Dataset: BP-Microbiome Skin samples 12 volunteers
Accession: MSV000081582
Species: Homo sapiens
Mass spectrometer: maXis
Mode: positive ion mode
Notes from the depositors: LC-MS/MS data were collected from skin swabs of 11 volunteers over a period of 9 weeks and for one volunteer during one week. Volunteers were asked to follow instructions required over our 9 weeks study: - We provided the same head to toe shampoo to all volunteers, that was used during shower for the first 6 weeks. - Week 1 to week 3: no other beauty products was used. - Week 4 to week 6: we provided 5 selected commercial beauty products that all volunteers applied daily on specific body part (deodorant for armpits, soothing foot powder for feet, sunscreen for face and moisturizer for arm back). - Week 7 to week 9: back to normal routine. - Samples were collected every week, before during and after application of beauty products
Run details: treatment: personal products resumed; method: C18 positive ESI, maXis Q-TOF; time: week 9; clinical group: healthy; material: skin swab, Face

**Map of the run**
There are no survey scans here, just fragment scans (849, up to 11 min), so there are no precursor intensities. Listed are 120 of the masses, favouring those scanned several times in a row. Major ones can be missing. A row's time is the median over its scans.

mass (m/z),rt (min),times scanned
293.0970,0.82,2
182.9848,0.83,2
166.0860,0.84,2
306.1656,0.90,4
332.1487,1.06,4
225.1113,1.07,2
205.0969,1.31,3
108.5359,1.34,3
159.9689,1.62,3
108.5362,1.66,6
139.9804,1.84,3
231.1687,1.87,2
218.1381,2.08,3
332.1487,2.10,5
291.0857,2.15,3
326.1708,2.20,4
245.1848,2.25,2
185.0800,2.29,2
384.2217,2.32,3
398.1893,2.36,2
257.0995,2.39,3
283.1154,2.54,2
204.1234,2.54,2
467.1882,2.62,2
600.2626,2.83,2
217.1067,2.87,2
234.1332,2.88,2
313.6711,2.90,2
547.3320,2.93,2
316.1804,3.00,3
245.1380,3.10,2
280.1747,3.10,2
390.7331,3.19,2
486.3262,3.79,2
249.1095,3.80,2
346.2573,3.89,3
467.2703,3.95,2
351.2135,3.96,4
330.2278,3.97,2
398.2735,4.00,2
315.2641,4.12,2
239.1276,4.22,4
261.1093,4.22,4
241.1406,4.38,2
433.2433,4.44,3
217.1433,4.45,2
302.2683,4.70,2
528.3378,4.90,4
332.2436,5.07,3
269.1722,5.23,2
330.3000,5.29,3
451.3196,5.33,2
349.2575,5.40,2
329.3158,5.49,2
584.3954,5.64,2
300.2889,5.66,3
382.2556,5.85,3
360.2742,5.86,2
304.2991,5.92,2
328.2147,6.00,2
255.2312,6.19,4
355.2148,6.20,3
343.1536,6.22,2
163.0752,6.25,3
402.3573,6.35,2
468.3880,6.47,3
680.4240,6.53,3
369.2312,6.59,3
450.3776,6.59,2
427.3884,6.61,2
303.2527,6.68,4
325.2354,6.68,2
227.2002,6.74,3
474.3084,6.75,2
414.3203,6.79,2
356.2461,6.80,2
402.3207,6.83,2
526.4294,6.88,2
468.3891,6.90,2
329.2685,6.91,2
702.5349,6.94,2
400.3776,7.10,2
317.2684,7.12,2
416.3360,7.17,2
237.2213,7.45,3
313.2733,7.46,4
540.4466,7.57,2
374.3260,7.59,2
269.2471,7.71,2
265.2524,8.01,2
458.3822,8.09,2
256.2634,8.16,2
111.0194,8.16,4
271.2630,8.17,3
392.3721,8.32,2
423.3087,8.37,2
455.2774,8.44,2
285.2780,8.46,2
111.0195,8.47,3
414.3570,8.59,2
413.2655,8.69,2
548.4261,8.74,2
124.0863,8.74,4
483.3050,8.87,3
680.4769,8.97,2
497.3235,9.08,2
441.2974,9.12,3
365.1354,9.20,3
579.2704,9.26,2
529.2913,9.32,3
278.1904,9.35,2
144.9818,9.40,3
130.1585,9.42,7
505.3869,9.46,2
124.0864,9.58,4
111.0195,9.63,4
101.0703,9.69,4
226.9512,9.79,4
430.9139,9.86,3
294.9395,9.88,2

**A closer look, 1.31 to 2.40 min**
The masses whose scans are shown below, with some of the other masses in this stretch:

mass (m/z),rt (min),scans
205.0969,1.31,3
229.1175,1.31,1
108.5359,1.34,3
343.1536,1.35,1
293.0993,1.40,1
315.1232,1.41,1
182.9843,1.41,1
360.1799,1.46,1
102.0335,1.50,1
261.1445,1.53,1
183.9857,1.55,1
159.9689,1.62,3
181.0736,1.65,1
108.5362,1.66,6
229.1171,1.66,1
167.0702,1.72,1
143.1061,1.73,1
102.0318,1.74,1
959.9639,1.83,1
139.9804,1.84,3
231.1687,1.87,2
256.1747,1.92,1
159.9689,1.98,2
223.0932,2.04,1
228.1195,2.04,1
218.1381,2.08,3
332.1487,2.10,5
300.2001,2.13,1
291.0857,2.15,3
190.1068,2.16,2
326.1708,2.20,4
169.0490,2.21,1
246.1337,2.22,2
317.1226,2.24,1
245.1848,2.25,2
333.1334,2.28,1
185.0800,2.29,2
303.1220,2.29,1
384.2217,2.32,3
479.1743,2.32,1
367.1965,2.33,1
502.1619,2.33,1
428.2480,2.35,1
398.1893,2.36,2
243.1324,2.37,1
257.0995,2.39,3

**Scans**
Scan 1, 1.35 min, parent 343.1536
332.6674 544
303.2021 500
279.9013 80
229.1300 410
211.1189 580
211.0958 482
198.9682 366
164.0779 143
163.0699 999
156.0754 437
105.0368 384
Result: Ion formula probably C20H23O5+. Much of the strong signal is not assigned to this ion.

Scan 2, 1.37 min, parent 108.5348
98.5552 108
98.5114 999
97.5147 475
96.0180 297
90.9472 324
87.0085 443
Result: Reads as inorganic or metal-containing ion. A better scan would help confirm this. (p = 0.75)

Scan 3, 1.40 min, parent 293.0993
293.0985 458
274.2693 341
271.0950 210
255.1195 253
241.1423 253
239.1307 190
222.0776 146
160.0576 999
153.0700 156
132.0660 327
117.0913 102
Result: Ion formula probably C10H17N2O8+.

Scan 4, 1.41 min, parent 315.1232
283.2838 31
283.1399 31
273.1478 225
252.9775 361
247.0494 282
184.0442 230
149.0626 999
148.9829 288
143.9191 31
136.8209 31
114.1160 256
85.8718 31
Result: Ion formula probably C18H19O5+. A better scan would help confirm this. Much of the strong signal is not assigned to this ion.

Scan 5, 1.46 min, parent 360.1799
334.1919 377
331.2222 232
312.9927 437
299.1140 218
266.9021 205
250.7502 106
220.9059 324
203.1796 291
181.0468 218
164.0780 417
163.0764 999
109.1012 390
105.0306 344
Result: Ion formula probably C20H26NO5+. A better scan would help confirm this. Much of the strong signal is not assigned to this ion.

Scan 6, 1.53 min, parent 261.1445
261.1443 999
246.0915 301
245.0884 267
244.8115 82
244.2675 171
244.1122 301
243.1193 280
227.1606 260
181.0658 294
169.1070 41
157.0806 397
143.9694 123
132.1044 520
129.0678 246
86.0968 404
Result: Composition C11H21N2O5+; not identified further. A better scan would help confirm this. Much of the strong signal is not assigned to this ion.

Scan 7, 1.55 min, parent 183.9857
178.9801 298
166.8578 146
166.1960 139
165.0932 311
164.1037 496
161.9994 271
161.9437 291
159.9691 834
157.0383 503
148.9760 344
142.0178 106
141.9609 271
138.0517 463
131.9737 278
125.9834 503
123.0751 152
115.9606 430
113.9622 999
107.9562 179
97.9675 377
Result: Reads as inorganic or metal-containing ion. A better scan would help confirm this. (p = 0.78)

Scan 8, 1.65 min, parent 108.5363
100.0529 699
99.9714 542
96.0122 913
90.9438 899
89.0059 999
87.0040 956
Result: Reads as inorganic or metal-containing ion. A better scan would help confirm this. (p = 0.54)

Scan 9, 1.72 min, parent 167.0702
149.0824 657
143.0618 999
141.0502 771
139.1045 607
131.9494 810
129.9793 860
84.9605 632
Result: Ion formula probably C9H11O3+. Much of the strong signal is not assigned to this ion.

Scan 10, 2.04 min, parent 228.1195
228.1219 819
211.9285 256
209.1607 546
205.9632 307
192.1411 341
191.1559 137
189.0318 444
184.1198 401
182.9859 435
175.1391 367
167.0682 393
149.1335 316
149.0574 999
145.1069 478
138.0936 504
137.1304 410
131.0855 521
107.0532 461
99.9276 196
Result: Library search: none. No confident formula. Precursor loses HCl to 192.1411. By mass alone: 149.1335 C11H17+, 145.1069 C5H13N4O+.

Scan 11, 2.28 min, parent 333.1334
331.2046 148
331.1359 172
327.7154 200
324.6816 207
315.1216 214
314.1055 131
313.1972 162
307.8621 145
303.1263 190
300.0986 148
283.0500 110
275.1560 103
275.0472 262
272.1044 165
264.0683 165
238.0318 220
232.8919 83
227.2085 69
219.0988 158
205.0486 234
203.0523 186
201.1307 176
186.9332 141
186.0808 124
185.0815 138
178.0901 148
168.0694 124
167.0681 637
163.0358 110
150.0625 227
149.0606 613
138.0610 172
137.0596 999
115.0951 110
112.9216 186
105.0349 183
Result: Ion formula probably C18H21O6+. Much of the strong signal is not assigned to this ion.

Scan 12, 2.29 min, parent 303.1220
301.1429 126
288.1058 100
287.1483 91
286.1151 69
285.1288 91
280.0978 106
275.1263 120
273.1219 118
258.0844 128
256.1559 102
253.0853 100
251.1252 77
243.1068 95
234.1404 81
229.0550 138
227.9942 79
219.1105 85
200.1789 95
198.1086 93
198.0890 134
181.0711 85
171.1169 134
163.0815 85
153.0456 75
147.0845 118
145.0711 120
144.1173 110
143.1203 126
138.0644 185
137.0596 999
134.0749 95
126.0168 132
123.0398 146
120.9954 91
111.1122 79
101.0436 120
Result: Ion formula probably C17H19O5+. A better scan would help confirm this.

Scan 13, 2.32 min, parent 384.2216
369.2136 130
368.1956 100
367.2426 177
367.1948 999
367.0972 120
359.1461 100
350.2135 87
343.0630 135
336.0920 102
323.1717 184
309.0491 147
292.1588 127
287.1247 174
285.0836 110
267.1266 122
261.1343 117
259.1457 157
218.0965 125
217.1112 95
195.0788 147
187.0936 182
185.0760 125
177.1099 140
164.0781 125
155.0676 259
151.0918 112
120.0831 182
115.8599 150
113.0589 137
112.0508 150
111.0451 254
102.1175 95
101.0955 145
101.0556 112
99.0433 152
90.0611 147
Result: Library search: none. No confident formula. Precursor loses NH3 to 367.1948. By mass alone: 111.0451 C6H7O2+.

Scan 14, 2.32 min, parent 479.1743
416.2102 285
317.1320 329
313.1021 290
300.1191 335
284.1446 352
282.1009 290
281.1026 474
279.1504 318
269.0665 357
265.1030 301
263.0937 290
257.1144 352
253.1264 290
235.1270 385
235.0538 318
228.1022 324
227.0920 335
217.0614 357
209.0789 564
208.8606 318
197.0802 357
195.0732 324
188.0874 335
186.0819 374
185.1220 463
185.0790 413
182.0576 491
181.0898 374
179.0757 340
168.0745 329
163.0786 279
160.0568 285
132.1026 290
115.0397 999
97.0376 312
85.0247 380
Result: [M+H]+ of C20H30O13; a weak lead is Kelampayoside A, COc1cc(OC2OC(COC3OCC(O)(CO)C3O)C(O)C(O)C2O)cc(OC)c1OC or something close to it.

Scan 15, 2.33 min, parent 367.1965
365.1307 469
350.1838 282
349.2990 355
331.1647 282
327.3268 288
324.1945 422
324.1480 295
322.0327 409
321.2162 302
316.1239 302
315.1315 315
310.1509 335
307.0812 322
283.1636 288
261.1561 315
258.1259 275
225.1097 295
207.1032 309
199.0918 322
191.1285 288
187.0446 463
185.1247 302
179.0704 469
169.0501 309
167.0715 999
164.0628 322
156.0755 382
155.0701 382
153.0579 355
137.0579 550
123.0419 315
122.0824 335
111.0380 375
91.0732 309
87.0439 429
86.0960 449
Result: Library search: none. No confident formula. By mass alone: 87.0439 C4H7O2+, 86.0960 C5H12N+. Commonly read as 86.0960 (leucine or isoleucine immonium), though other structures fit.

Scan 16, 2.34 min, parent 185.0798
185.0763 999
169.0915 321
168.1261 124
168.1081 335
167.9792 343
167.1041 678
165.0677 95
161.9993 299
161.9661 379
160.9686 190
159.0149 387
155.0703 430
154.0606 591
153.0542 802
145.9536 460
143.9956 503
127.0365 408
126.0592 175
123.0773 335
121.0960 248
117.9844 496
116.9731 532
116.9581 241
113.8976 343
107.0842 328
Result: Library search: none. No confident formula. Precursor loses CH4O to 153.0542. By mass alone: 121.0960 C4H13N2O2+.

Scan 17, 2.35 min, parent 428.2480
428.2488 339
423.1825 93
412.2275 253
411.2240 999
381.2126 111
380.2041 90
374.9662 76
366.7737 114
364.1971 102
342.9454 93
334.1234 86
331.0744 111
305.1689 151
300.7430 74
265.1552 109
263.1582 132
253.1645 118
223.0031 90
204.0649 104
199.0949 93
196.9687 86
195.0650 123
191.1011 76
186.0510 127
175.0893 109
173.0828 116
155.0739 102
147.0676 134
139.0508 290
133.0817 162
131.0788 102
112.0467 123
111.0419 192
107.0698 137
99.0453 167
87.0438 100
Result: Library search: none. No confident formula. By mass alone: 107.0698 C4H11O3+, 99.0453 C5H7O2+, 87.0438 C4H7O2+.

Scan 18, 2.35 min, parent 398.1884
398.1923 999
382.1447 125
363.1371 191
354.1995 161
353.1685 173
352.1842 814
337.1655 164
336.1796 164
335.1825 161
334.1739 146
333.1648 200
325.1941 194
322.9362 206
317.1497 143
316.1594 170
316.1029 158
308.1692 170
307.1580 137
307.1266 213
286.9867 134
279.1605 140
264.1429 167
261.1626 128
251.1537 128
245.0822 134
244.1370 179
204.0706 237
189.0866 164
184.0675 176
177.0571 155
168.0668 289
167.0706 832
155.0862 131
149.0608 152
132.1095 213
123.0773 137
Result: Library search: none. No confident formula. Precursor loses CO2 to 354.1995, CH3NO to 353.1685, CH2O2 to 352.1842, C3H9NO2 to 307.1266. By mass alone: 155.0862 C12H11+.

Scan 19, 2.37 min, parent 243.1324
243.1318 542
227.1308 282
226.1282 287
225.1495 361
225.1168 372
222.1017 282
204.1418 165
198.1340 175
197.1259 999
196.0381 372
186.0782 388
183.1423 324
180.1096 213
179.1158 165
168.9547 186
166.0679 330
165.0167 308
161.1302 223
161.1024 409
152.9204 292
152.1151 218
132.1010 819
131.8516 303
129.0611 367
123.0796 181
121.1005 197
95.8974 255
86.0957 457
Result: Composition C11H19N2O4+; not identified further. A better scan would help confirm this. Much of the strong signal is not assigned to this ion.

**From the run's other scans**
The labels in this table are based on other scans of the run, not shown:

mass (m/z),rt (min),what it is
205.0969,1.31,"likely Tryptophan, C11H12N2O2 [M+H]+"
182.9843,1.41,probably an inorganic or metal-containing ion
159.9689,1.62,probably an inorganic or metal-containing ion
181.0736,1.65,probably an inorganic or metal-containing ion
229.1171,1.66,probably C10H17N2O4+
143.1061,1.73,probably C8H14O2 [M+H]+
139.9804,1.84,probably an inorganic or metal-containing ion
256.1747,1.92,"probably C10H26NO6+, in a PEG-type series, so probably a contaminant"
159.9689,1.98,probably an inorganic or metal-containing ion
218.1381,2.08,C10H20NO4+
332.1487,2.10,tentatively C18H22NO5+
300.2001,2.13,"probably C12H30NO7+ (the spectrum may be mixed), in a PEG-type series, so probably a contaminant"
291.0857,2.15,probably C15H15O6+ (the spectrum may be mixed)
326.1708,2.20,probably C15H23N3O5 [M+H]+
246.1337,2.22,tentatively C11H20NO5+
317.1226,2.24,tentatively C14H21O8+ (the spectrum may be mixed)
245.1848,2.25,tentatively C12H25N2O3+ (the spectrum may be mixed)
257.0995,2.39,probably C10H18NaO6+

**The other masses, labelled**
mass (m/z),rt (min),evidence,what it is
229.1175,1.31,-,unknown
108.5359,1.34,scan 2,probably an inorganic or metal-containing ion
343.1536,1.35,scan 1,tentatively C20H23O5+ (the spectrum may be mixed)
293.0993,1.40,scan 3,tentatively C10H17N2O8+
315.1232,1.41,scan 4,tentatively C18H19O5+ (the spectrum may be mixed)
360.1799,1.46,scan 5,tentatively C20H26NO5+ (the spectrum may be mixed)
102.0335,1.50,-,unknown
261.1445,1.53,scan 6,probably C11H21N2O5+ (the spectrum may be mixed)
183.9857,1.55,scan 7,probably an inorganic or metal-containing ion
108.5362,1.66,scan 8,probably an inorganic or metal-containing ion
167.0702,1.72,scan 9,tentatively C9H11O3+ (the spectrum may be mixed)
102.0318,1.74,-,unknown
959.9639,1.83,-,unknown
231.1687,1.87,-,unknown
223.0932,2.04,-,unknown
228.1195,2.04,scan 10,unknown
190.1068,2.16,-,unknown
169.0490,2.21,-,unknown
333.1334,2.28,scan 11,tentatively C18H21O6+ (the spectrum may be mixed)
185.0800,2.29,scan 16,unknown
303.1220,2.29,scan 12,tentatively C17H19O5+
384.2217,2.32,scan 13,unknown
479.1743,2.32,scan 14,"tentatively Kelampayoside A or an isomer, C20H30O13 [M+H]+"
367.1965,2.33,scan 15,unknown
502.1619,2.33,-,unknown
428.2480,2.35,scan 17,unknown
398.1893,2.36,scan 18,unknown
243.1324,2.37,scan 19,probably C11H19N2O4+ (the spectrum may be mixed)